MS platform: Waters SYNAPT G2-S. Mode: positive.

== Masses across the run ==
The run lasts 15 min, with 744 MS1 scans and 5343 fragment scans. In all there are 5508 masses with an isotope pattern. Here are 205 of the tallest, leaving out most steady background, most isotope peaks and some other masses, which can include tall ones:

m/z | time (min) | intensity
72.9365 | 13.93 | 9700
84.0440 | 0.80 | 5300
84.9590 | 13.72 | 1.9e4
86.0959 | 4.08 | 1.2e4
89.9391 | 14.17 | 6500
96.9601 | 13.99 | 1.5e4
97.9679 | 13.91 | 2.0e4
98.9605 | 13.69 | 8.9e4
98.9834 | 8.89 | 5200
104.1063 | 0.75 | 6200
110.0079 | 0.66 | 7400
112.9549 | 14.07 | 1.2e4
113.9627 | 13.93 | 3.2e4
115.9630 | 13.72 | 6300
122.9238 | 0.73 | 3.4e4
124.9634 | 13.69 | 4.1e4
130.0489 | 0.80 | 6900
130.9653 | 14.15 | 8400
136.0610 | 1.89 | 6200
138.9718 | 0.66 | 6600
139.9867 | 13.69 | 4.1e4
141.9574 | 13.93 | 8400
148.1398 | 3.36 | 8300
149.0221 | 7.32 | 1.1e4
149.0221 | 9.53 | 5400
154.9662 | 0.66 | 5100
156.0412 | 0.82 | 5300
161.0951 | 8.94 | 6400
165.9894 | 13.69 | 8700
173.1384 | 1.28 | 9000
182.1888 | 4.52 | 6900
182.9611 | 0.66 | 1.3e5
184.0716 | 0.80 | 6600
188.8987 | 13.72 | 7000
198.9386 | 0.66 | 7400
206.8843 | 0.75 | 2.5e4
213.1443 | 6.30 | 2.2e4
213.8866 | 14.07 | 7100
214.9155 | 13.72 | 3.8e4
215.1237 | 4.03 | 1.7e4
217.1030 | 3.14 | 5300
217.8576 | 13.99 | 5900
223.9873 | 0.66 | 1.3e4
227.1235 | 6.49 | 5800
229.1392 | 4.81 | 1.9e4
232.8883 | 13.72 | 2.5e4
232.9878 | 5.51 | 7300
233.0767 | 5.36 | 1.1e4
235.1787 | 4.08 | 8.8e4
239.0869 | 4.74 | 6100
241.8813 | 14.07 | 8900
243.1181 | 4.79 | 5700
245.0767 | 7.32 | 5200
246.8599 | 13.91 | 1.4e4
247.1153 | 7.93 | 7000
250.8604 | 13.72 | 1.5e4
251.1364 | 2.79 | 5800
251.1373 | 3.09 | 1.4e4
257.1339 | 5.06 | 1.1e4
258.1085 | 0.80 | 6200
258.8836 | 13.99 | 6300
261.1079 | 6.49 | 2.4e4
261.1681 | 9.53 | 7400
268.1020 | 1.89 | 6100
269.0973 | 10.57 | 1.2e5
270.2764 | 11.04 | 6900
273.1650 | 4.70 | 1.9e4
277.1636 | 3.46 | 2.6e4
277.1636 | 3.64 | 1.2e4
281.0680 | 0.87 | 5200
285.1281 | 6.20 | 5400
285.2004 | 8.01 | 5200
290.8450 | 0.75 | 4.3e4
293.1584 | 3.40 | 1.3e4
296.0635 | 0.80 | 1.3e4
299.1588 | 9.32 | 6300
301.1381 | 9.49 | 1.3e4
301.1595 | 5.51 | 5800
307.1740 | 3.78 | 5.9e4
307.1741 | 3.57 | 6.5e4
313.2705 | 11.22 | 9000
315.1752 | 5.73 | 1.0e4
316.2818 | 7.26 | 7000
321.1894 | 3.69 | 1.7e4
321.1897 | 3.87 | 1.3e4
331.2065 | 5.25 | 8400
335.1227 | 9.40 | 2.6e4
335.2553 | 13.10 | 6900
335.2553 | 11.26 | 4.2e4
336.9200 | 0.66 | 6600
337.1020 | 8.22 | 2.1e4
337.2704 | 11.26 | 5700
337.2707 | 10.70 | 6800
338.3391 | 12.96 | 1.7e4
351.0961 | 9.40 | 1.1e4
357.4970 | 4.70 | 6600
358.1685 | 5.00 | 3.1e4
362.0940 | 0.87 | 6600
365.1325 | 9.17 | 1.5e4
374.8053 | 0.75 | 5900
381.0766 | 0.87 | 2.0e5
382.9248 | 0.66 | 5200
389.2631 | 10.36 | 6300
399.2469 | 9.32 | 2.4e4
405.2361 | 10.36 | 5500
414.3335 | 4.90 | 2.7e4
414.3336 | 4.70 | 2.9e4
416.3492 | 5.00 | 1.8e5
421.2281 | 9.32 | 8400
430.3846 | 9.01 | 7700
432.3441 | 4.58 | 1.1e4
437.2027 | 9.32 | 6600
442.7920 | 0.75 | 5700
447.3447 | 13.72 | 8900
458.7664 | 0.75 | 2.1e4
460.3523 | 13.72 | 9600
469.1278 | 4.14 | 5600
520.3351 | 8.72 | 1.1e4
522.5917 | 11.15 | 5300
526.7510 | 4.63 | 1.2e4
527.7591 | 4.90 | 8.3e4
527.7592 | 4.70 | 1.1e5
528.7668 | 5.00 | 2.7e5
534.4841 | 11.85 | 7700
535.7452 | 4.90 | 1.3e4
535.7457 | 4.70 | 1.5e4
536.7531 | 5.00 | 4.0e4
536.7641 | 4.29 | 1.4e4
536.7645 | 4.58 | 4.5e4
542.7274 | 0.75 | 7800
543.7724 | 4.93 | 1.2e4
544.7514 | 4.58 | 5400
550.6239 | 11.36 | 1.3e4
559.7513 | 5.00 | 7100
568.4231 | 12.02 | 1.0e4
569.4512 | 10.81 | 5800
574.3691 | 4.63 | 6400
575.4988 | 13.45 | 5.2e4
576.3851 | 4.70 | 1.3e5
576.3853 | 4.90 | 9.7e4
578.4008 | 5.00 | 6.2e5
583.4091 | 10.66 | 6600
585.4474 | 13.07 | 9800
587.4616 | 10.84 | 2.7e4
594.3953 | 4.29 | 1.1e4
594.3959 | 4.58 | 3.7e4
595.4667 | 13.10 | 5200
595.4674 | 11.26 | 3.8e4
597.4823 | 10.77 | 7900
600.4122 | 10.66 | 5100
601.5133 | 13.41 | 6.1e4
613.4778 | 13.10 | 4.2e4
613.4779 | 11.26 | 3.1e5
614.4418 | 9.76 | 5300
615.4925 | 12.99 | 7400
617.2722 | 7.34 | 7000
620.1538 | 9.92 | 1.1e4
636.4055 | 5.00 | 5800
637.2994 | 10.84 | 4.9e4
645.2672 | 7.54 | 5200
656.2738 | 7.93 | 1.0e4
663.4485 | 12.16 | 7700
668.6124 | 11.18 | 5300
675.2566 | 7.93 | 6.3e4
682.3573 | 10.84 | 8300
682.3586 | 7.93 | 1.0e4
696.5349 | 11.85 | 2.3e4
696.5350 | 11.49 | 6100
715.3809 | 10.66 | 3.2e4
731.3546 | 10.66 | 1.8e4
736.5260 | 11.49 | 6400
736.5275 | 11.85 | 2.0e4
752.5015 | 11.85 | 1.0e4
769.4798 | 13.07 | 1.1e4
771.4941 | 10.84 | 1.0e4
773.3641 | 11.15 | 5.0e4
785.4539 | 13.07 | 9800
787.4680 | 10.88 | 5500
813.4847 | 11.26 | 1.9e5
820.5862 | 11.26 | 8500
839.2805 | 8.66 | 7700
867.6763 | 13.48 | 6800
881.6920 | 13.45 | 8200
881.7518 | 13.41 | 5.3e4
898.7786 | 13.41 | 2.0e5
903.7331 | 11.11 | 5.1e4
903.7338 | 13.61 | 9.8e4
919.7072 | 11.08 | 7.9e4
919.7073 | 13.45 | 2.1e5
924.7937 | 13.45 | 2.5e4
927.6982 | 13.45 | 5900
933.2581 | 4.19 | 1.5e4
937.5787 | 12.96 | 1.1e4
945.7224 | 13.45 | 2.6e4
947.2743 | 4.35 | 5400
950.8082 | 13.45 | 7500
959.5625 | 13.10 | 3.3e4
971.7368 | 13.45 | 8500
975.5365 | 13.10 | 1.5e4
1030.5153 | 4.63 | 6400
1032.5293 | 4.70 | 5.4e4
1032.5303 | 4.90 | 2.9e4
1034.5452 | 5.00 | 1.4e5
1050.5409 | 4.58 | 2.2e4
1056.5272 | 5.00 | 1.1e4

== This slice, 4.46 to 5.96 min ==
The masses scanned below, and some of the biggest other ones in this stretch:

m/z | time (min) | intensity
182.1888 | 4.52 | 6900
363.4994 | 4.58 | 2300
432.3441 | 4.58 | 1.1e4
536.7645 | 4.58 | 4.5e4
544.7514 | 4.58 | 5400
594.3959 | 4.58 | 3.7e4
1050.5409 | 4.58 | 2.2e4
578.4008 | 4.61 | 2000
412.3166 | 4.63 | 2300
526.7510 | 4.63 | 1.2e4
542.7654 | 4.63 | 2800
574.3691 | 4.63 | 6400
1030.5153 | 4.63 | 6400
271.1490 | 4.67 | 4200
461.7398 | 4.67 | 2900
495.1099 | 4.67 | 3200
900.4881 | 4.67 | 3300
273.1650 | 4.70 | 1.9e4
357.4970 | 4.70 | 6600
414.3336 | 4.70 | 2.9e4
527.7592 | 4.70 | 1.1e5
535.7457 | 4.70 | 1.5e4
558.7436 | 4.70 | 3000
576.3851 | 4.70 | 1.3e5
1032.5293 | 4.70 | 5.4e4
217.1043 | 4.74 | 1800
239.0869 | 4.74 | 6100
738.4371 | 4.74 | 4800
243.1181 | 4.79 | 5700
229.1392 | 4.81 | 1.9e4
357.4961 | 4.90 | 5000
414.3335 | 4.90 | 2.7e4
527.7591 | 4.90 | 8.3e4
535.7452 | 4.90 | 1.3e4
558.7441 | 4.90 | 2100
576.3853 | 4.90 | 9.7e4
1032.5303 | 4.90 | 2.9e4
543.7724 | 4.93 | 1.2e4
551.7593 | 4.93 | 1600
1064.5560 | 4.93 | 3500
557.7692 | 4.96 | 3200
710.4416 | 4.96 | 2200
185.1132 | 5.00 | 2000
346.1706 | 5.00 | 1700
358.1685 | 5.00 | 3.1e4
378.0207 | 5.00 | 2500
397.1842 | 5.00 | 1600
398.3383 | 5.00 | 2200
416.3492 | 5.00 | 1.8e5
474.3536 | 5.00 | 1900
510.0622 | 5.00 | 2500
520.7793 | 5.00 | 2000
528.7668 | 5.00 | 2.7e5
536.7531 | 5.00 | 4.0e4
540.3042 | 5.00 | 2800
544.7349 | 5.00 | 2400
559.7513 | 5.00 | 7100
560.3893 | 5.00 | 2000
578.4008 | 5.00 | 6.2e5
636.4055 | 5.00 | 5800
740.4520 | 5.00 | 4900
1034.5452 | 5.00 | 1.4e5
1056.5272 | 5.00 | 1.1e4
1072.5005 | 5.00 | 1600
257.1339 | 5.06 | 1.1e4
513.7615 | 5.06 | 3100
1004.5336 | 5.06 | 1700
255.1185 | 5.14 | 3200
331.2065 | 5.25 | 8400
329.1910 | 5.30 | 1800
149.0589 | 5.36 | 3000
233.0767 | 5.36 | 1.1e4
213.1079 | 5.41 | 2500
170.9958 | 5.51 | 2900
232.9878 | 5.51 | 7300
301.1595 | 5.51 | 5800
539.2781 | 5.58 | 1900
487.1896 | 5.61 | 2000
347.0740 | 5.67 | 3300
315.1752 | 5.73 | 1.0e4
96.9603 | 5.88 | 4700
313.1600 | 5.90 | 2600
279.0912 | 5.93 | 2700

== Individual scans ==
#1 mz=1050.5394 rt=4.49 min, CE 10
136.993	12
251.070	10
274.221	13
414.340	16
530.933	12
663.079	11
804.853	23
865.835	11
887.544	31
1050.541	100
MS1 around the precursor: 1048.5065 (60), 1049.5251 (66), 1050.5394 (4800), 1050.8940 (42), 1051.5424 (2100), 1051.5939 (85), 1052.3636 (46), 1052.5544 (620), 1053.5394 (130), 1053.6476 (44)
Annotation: Best ion formula, uncertain: C50H84NO22+. A better scan would help confirm this.

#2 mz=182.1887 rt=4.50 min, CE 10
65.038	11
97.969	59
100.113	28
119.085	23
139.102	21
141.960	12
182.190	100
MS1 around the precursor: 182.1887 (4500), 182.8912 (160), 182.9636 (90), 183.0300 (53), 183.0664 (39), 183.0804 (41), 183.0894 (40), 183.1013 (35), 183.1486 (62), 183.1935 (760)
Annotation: Best ion formula, uncertain: C12H24N+.

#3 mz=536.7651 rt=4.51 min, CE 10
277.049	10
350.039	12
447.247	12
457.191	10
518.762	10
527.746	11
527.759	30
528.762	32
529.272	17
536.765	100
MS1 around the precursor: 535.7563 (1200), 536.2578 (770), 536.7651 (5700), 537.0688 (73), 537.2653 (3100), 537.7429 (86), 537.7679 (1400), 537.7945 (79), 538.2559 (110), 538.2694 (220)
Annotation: Reads as multiply charged ion. This ion alone may not settle the call.

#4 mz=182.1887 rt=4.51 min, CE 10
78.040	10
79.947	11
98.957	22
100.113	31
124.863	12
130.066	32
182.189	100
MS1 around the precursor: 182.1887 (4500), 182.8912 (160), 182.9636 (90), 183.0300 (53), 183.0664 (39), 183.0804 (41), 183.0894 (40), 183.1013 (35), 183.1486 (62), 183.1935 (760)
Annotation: Best ion formula, uncertain: C12H24N+.

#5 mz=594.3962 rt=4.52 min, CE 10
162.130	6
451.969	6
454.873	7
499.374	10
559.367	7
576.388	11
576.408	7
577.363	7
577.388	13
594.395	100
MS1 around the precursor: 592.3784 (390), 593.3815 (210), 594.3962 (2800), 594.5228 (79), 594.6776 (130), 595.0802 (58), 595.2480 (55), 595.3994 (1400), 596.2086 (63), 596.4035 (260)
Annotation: Best ion formula, uncertain: C33H56NO8+. A better scan would help confirm this.

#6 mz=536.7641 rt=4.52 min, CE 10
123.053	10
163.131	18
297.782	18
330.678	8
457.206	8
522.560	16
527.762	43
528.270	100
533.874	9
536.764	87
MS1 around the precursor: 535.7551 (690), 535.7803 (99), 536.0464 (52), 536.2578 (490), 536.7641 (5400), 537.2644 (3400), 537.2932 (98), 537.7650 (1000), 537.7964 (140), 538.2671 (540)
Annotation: Reads as multiply charged ion. This ion alone may not settle the call.

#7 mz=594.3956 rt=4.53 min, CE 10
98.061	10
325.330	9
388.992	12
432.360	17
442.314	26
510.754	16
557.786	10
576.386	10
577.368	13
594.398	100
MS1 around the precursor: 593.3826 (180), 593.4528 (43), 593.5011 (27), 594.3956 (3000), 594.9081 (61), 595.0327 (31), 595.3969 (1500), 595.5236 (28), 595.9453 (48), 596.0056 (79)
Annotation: Best ion formula, uncertain: C33H56NO8+. A better scan would help confirm this.

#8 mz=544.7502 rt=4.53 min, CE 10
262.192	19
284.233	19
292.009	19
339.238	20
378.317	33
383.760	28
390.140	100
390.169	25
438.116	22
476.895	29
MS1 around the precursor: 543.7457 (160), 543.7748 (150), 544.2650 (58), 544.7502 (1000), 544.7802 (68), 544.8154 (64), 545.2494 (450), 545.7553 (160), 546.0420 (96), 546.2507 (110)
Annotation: Reads as multiply charged ion. This ion alone may not settle the call.

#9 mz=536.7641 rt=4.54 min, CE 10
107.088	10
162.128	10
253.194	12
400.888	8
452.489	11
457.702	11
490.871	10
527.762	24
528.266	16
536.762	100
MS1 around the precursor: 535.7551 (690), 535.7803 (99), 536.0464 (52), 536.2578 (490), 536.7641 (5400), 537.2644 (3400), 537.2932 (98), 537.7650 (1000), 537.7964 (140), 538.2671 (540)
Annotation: Reads as multiply charged ion. This ion alone may not settle the call.

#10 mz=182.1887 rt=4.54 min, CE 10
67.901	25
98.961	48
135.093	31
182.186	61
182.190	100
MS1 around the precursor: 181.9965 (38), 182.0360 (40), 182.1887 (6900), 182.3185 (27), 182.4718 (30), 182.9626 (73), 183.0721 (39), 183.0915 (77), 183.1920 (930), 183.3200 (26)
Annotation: Best ion formula, uncertain: C12H24N+.

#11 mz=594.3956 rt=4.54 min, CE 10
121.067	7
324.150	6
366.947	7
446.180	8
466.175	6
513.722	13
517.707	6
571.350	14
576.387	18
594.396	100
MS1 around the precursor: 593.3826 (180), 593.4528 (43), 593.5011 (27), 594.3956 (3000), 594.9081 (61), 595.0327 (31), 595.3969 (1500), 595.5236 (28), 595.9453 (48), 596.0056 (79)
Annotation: Best ion formula, uncertain: C33H56NO8+. A better scan would help confirm this.

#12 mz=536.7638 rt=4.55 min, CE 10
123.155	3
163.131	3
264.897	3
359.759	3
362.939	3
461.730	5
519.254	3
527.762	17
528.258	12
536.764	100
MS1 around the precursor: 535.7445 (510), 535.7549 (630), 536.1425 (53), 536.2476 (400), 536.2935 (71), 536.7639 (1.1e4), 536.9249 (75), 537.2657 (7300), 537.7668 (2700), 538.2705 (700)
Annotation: Reads as multiply charged ion. This ion alone may not settle the call.

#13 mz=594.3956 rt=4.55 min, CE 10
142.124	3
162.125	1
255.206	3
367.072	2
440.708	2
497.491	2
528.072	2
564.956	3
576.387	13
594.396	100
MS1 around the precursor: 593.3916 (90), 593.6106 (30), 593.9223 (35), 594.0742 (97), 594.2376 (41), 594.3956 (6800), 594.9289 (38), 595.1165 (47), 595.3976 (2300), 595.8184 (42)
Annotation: Best ion formula, uncertain: C33H56NO8+.

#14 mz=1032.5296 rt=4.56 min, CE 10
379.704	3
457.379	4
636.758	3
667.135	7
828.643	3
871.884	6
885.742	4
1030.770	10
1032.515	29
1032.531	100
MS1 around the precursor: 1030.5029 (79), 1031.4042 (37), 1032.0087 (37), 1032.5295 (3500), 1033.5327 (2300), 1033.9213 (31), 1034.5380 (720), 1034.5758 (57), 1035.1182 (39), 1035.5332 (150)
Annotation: Best ion formula, uncertain: C50H82NO21+. A better scan would help confirm this.

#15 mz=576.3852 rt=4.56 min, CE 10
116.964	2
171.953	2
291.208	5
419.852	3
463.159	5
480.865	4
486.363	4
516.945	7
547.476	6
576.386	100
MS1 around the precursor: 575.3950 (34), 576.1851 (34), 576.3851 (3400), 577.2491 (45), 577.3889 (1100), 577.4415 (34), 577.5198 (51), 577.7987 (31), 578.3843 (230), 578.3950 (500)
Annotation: Best ion formula, uncertain: C33H54NO7+. This ion alone may not settle the call.

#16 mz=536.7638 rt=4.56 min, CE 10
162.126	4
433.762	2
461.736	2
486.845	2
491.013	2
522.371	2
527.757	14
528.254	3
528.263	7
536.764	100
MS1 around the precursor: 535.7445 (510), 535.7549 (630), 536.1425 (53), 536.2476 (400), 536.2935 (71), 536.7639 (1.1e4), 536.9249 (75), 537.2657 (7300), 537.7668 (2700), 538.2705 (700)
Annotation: Reads as multiply charged ion. This ion alone may not settle the call.

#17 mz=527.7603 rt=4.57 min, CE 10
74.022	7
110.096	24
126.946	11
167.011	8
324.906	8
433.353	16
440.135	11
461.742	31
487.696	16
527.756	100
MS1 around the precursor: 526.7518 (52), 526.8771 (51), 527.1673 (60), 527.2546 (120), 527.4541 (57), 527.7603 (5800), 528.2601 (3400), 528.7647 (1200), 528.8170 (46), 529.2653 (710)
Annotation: No confident formula. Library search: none.

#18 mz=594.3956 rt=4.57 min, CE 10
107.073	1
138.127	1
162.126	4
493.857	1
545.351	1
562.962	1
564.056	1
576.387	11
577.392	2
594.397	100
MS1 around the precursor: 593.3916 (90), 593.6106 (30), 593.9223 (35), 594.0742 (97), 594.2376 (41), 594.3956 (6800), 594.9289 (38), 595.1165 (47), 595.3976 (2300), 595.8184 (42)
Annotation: Best ion formula, uncertain: C33H56NO8+.
Peak formulas, by exact mass: m/z 138.127 C9H16N+; m/z 162.126 C11H16N+; m/z 576.387 C33H54NO7+ (H2O lost); m/z 594.397 C33H56NO8+ precursor

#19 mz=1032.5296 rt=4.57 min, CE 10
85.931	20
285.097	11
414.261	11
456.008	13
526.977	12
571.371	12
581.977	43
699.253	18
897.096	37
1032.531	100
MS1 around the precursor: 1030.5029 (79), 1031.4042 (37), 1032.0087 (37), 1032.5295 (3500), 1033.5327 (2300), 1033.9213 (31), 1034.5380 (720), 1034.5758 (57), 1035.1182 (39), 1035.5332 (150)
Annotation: Best ion formula, uncertain: C50H82NO21+. A better scan would help confirm this.

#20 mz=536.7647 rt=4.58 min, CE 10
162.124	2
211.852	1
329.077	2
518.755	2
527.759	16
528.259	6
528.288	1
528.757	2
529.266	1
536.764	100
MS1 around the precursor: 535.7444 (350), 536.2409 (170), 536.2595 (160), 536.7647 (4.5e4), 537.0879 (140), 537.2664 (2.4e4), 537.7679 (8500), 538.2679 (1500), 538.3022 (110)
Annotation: Reads as multiply charged ion. This ion alone may not settle the call.

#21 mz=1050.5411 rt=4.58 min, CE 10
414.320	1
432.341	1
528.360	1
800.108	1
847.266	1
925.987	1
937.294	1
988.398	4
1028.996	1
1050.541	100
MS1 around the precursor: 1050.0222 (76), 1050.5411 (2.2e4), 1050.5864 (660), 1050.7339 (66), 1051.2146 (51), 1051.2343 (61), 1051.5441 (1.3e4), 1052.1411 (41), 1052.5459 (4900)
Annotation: Best ion formula, uncertain: C50H84NO22+. A better scan would help confirm this.

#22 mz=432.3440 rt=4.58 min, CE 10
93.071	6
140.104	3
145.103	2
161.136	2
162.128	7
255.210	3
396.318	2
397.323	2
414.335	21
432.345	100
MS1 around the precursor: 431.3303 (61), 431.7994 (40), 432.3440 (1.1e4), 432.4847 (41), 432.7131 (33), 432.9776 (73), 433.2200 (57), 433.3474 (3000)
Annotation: Elutes with scan 21, whose fragments include this mass, so it may be a piece formed before the scan. Without that clue: Composition C27H46NO3+; not identified further.
Peak formulas, by exact mass: m/z 162.128 C11H16N+; m/z 255.210 C19H27+; m/z 414.335 C27H44NO2+ (H2O lost); m/z 432.345 C27H46NO3+ precursor

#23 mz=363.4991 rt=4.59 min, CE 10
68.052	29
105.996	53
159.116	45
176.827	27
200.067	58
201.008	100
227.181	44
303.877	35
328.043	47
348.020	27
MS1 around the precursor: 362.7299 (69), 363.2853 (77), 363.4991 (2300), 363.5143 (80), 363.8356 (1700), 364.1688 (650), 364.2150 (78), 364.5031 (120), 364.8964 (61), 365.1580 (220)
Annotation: Reads as multiply charged ion. This ion alone may not settle the call. The spectrum may be mixed.

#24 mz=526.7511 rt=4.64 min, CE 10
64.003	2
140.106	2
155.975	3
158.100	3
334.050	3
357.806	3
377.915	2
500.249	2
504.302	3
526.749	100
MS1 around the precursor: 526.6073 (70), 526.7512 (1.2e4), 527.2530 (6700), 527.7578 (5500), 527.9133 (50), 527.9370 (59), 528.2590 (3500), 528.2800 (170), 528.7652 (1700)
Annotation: Reads as multiply charged ion. This ion alone may not settle the call.

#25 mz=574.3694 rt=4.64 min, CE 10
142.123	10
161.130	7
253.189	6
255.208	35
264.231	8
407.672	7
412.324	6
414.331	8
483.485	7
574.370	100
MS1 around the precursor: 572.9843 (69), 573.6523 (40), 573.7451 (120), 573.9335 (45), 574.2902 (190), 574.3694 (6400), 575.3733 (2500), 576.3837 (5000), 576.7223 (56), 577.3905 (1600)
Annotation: Best ion formula, uncertain: C33H52NO7+.

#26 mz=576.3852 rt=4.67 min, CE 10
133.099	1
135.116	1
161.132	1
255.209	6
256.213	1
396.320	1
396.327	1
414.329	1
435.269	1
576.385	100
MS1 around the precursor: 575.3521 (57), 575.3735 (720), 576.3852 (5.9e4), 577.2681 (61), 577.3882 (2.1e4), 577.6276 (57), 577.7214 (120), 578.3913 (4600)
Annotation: Ion C33H54NO7+, likely [M+H]+ of C33H53NO7; structure open. Likely class: Steroids and steroid derivatives.
Peak formulas, by exact mass: m/z 135.116 C10H15+; m/z 161.132 C12H17+; m/z 255.209 C19H27+; m/z 396.327 C27H42NO+; m/z 414.329 C31H42+•; m/z 576.385 C33H54NO7+ precursor

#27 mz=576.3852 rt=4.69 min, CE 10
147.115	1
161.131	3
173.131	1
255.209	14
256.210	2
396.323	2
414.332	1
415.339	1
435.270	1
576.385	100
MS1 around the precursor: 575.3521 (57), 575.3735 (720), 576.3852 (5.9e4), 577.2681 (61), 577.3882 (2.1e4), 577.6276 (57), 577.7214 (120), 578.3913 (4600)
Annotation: Ion C33H54NO7+, likely [M+H]+ of C33H53NO7; structure open. Likely class: Steroids and steroid derivatives.
Peak formulas, by exact mass: m/z 147.115 C11H15+; m/z 161.131 C12H17+; m/z 173.131 C13H17+; m/z 255.209 C19H27+; m/z 396.323 C27H42NO+; m/z 415.339 C24H47O5+; m/z 435.270 C25H39O6+; m/z 576.385 C33H54NO7+ precursor

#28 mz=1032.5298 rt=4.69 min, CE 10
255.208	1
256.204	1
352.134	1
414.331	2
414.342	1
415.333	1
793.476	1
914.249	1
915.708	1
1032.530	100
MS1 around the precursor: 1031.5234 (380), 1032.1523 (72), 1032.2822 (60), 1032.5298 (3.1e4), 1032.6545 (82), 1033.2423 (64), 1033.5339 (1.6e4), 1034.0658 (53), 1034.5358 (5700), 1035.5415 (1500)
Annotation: Tentatively Dehydrotomatine, CC1CCC2(NC1)OC1CC3C4CC=C5CC(OC6OC(CO)C(OC7OC(CO)C(O)C(OC8OCC(O)C(O)C8O)C7OC7OC(CO)C(O)C(O)C7O)C(O)C6O)CCC5(C)C4CCC3(C)C1C2C or a related isomer (C50H81NO21, [M+H]+).
Peak formulas, by exact mass: m/z 256.204 C18H26N+; m/z 352.134 C24H18NO2+; m/z 1032.530 C50H82NO21+ precursor
Structure candidates for C50H81NO21 [M+H]+, most likely first: Dehydrotomatine, CC1CCC2(NC1)OC1CC3C4CC=C5CC(OC6OC(CO)C(OC7OC(CO)C(O)C(OC8OCC(O)C(O)C8O)C7OC7OC(CO)C(O)C(O)C7O)C(O)C6O)CCC5(C)C4CCC3(C)C1C2C, p=0.23; CC1CCC2(C)C(=NC1)OC1CC3C4CCC5CC(OC6OC(CO)C(OC7OC(CO)C(O)C(OC8OCC(O)C(O)C8O)C7OC7OC(CO)C(O)C(O)C7O)C(O)C6O)CCC5(C)C4CCC3(C)C12, p=0.15; CC1CCC2=[N+](C1)C1([O-])CC3C4CCC5CC(OC6OC(CO)C(OC7OC(CO)C(O)C(OC8OCC(O)C(O)C8O)C7OC7OC(CO)C(O)C(O)C7O)C(O)C6O)CCC5(C)C4CCC3(C)C1C2C, p=0.08; other, p=0.54

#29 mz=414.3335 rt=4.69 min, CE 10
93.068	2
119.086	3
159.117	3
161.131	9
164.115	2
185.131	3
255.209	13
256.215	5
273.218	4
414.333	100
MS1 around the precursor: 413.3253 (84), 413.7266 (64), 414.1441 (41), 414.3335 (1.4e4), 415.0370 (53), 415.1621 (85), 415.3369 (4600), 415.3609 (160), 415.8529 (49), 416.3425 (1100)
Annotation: Elutes with scan 28, whose fragments include this mass, so it may be a piece formed before the scan. Without that clue: Composition C27H44NO2+; not identified further. May be an in-source fragment.
Peak formulas, by exact mass: m/z 119.086 C9H11+; m/z 159.117 C12H15+; m/z 161.131 C12H17+; m/z 185.131 C14H17+; m/z 255.209 C19H27+; m/z 414.333 C27H44NO2+ precursor

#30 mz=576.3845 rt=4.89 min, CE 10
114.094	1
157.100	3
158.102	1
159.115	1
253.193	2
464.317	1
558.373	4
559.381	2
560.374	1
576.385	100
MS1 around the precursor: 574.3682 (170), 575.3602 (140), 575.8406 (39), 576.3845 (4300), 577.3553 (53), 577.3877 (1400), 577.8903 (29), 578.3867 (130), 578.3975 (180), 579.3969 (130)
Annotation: Composition C33H54NO7+; not identified further. Likely class: Steroids and steroid derivatives.
Peak formulas, by exact mass: m/z 157.100 C12H13+; m/z 253.193 C19H25+; m/z 464.317 C30H42NO3+; m/z 558.373 C33H52NO6+ (H2O lost); m/z 559.381 C33H53NO6+•; m/z 576.385 C33H54NO7+ precursor

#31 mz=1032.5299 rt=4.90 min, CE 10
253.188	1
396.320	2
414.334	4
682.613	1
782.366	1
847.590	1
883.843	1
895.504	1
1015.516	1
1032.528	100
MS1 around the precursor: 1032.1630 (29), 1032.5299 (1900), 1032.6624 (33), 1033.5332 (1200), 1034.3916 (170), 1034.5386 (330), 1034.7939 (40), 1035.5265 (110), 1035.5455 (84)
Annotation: Composition C50H82NO21+; not identified further. Likely class: Steroids and steroid derivatives.
Peak formulas, by exact mass: m/z 414.334 C27H44NO2+; m/z 782.366 C31H60NO21+; m/z 1032.528 C50H82NO21+ precursor
Structure candidates for C50H81NO21 [M+H]+, most likely first: Dehydrotomatine, CC1CCC2(NC1)OC1CC3C4CC=C5CC(OC6OC(CO)C(OC7OC(CO)C(O)C(OC8OCC(O)C(O)C8O)C7OC7OC(CO)C(O)C(O)C7O)C(O)C6O)CCC5(C)C4CCC3(C)C1C2C, p=0.18; CC1CCC2(C)C(=NC1)OC1CC3C4CCC5CC(OC6OC(CO)C(OC7OC(CO)C(O)C(OC8OCC(O)C(O)C8O)C7OC7OC(CO)C(O)C(O)C7O)C(O)C6O)CCC5(C)C4CCC3(C)C12, p=0.09; CC1CC(O)C2C(C)C3C(CC4C5CC=C6CC(OC7OC(CO)C(OC8OC(CO)C(O)C(OC9OCC(O)C(O)C9O)C8OC8OC(CO)C(O)C(O)C8O)C(O)C7O)CCC6(C)C5CCC43C)N2C1, p=0.05; other, p=0.68

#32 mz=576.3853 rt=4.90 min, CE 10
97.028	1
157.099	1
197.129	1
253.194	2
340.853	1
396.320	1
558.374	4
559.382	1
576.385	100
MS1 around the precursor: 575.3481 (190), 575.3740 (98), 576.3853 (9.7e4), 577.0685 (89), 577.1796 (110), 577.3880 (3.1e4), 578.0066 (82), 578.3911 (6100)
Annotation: Ion C33H54NO7+, likely [M+H]+ of C33H53NO7; structure open. Likely class: Steroids and steroid derivatives.
Peak formulas, by exact mass: m/z 97.028 C5H5O2+; m/z 253.194 C19H25+; m/z 558.374 C33H52NO6+ (H2O lost); m/z 559.382 C33H53NO6+•; m/z 576.385 C33H54NO7+ precursor
Structure candidates for C33H53NO7 [M+H]+, most likely first: 3beta-{O-glucopyranosyloxy}-22alphaN-spirosol-5-ene, CC1CCC2(NC1)OC1CC3C4CC=C5CC(OC6OC(CO)C(O)C(O)C6O)CCC5(C)C4CCC3(C)C1C2C, p=0.45; CC1CCC2(NC1)OC1CC3C4CC=C5CC(OC6C(O)C(O)OC(CO)C6O)CCC5(C)C4CCC3(C)C1C2C (in silico), p=0.05; CC1CC(O)C2C(C)C3C(CC4C5CC=C6CC(OC7OC(CO)C(O)C(O)C7O)CCC6(C)C5CCC43C)N2C1, p=0.05; other, p=0.45

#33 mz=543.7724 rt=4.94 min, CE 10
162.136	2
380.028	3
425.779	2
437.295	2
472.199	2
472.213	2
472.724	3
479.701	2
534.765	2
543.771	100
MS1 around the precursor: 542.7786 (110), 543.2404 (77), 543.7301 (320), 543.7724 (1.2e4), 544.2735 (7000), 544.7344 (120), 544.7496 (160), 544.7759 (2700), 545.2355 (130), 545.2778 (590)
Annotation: Reads as multiply charged ion. This ion alone may not settle the call.

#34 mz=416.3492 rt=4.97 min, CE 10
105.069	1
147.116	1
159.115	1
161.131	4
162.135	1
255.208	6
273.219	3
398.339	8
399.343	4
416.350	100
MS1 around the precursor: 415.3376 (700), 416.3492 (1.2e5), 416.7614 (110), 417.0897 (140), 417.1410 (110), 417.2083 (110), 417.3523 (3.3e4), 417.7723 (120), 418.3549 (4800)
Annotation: Formula C27H45NO2, ion [M+H]+. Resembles Tomatidine (CC1CCC2(NC1)OC1CC3C4CCC5CC(O)CCC5(C)C4CCC3(C)C1C2C) but not peak for peak; possibly an isomer. (Steroids and steroid derivatives).
Peak formulas, by exact mass: m/z 161.131 C12H17+; m/z 255.208 C19H27+; m/z 273.219 C19H29O+; m/z 398.339 C27H44NO+ (H2O lost); m/z 416.350 C27H46NO2+ precursor

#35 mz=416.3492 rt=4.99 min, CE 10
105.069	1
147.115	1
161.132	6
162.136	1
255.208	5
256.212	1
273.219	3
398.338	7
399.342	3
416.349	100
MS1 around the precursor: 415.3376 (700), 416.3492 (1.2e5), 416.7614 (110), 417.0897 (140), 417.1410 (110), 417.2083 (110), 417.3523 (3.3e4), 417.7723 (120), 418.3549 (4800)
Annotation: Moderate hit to Tomatidine, C1CC2C(CCC3CC(O)CCC32C)C2CC3OC4(CCC(C)CN4)C(C)C3C12C; C27H45NO2 as [M+H]+. The formula is firmer than the structure. Class: Lipids and lipid-like molecules > Steroids and steroid derivatives.
Peak formulas, by exact mass: m/z 161.132 C12H17+; m/z 255.208 C19H27+; m/z 273.219 C19H29O+; m/z 398.338 C27H44NO+ (H2O lost); m/z 416.349 C27H46NO2+ precursor

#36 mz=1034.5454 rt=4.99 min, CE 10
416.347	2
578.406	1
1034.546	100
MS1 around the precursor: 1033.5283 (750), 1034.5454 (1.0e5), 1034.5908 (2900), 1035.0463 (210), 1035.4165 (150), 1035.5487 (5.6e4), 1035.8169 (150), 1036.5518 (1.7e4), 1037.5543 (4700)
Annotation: [M+H]+ of C50H83NO21: Tomatine, CC1CCC2(NC1)OC1CC3C4CCC5CC(OC6OC(CO)C(OC7OC(CO)C(O)C(OC8OCC(O)C(O)C8O)C7OC7OC(CO)C(O)C(O)C7O)C(O)C6O)CCC5(C)C4CCC3(C)C1C2C, or an isomer much like it. Likely class: Steroids and steroid derivatives.
Peak formulas, by exact mass: m/z 578.406 C33H56NO7+; m/z 1034.546 C50H84NO21+ precursor
Structure candidates for C50H83NO21 [M+H]+, most likely first: Tomatine, CC1CCC2(NC1)OC1CC3C4CCC5CC(OC6OC(CO)C(OC7OC(CO)C(O)C(OC8OCC(O)C(O)C8O)C7OC7OC(CO)C(O)C(O)C7O)C(O)C6O)CCC5(C)C4CCC3(C)C1C2C, p=0.40; other, p=0.60

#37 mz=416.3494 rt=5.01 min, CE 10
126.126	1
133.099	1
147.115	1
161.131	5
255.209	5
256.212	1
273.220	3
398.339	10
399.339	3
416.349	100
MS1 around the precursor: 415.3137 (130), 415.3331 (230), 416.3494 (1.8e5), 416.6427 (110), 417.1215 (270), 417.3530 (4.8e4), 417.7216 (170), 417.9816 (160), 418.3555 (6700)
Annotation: Comes out with scan 36, which has this ion among its fragments, so it may be a piece broken off in the ion source. Going by this scan only: Formula C27H45NO2, ion [M+H]+. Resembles Tomatidine (CC1CCC2(NC1)OC1CC3C4CCC5CC(O)CCC5(C)C4CCC3(C)C1C2C) but not peak for peak; possibly an isomer. Compound class: Lipids and lipid-like molecules > Steroids and steroid derivatives.
Peak formulas, by exact mass: m/z 161.131 C12H17+; m/z 255.209 C19H27+; m/z 273.220 C19H29O+; m/z 398.339 C27H44NO+ (H2O lost); m/z 416.349 C27H46NO2+ precursor

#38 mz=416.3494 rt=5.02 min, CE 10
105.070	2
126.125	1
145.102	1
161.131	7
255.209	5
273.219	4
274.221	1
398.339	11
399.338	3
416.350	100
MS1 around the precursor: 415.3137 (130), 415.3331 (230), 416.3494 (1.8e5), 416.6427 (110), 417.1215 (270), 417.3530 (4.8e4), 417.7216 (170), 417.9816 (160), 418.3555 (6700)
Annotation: Elutes with scan 36, which has this ion among its fragments, so it may be a piece broken off in the ion source. From this scan alone: Composition C27H46NO2+; not identified further. Likely class: Steroids and steroid derivatives. May be an in-source fragment.
Peak formulas, by exact mass: m/z 105.070 C8H9+; m/z 255.209 C19H27+; m/z 273.219 C19H29O+; m/z 398.339 C27H44NO+ (H2O lost); m/z 416.350 C27H46NO2+ precursor

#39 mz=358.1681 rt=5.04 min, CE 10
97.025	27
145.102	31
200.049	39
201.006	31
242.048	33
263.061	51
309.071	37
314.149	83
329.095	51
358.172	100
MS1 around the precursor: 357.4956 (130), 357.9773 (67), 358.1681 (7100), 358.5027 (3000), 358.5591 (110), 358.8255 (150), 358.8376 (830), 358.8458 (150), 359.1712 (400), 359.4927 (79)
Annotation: Reads as multiply charged ion. This ion alone may not settle the call.

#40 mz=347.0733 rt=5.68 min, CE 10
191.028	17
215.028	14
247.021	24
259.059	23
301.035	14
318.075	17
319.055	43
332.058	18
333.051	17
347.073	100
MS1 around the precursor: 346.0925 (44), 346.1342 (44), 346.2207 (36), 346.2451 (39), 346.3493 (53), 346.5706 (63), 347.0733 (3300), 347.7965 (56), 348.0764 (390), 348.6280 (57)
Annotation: Composition C17H15O8+; not identified further. A better scan would help confirm this.

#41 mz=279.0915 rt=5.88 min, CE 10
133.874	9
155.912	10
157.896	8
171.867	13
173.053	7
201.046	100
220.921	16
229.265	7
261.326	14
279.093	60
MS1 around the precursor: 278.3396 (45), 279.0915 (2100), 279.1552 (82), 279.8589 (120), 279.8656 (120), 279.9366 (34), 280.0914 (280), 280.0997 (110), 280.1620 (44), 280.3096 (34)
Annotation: [M+H]+ of C18H15OP: Triphenylphosphine oxide, O=P(c1ccccc1)(c1ccccc1)c1ccccc1, or an isomer much like it. Likely class: Benzene and substituted derivatives.
Peak formulas, by exact mass: m/z 201.046 C12H10OP+ (C6H6 lost); m/z 279.093 C18H16OP+ precursor
Structure candidates for C18H15OP [M+H]+, most likely first: Triphenylphosphine oxide, O=P(c1ccccc1)(c1ccccc1)c1ccccc1, p=0.44; 2-diphenylphosphanylphenol, Oc1ccccc1P(c1ccccc1)c1ccccc1, p=0.05; other, p=0.51

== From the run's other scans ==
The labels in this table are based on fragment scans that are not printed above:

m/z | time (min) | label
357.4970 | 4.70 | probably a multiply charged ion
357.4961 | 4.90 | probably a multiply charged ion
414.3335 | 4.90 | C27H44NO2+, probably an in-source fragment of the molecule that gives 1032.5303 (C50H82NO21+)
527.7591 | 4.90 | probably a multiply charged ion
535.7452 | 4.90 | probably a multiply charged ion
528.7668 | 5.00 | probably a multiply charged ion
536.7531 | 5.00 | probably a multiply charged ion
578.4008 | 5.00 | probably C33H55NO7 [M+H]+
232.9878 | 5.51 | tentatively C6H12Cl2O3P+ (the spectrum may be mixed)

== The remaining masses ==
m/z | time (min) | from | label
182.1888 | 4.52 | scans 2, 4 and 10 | tentatively C12H24N+
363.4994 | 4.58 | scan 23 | probably a multiply charged ion
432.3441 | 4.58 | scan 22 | C27H46NO3+
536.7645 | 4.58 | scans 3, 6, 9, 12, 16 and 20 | probably a multiply charged ion
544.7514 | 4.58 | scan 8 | probably a multiply charged ion
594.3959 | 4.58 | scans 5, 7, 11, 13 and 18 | tentatively C33H56NO8+
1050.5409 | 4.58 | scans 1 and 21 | tentatively C50H84NO22+
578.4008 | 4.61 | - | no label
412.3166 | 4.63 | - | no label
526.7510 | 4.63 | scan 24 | probably a multiply charged ion
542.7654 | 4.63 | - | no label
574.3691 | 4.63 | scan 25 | tentatively C33H52NO7+
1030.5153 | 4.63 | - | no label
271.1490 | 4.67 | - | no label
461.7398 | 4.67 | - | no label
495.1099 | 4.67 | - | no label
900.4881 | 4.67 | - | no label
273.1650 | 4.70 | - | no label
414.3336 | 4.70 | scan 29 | C27H44NO2+
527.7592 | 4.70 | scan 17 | no label
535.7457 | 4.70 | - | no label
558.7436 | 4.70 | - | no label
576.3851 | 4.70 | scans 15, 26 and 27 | probably C33H53NO7 [M+H]+
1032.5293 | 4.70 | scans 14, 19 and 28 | tentatively Dehydrotomatine or an isomer, C50H81NO21 [M+H]+
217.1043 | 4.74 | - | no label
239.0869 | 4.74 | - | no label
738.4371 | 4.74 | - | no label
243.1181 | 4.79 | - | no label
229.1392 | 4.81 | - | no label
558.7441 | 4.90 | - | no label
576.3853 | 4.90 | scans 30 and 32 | probably C33H53NO7 [M+H]+
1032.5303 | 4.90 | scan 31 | C50H82NO21+
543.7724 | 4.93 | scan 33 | probably a multiply charged ion
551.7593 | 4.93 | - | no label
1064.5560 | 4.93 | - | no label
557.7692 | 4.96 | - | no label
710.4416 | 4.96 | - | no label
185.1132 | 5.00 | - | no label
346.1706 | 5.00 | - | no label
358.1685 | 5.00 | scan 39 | probably a multiply charged ion
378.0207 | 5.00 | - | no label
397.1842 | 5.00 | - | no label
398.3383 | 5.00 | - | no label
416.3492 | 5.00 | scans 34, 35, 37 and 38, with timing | tentatively Tomatidine or an isomer, C27H45NO2 [M+H]+, though it may just be an in-source fragment of the molecule that gives 1034.5452 (Tomatine or an isomer)
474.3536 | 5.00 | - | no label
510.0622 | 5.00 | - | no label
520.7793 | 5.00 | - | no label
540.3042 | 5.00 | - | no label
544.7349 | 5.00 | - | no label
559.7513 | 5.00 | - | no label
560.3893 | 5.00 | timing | probably [M+H-H2O]+ of the molecule that gives 578.4008 (C33H55NO7)
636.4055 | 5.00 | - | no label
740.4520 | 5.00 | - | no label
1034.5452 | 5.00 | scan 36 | Tomatine or an isomer, C50H83NO21 [M+H]+
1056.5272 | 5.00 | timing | probably [M+Na]+ of the molecule that gives 1034.5452 (Tomatine or an isomer)
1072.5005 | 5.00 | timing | probably [M+K]+ of the molecule that gives 1034.5452 (Tomatine or an isomer)
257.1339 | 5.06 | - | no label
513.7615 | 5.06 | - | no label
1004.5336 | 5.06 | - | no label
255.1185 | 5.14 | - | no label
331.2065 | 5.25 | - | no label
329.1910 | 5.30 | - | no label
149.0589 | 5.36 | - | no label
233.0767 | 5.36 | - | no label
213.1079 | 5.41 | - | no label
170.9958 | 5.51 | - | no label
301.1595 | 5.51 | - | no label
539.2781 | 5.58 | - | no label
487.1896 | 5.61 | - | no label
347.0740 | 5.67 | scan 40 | probably C17H15O8+
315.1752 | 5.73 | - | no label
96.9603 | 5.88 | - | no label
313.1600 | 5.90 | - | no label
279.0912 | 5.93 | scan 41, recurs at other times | Triphenylphosphine oxide or an isomer, C18H15OP [M+H]+, usually a lab contaminant (perhaps background, or a peak's tail)

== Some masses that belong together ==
- At 5.00 min, 3 masses probably come from one molecule, Tomatine or an isomer (C50H83NO21): 1034.5452 [M+H]+, 1056.5272 [M+Na]+ and 1072.5005 [M+K]+.
- At 5.00 min, 2 masses probably come from one molecule, C33H55NO7: 578.4008 [M+H]+ and 560.3893 [M+H-H2O]+.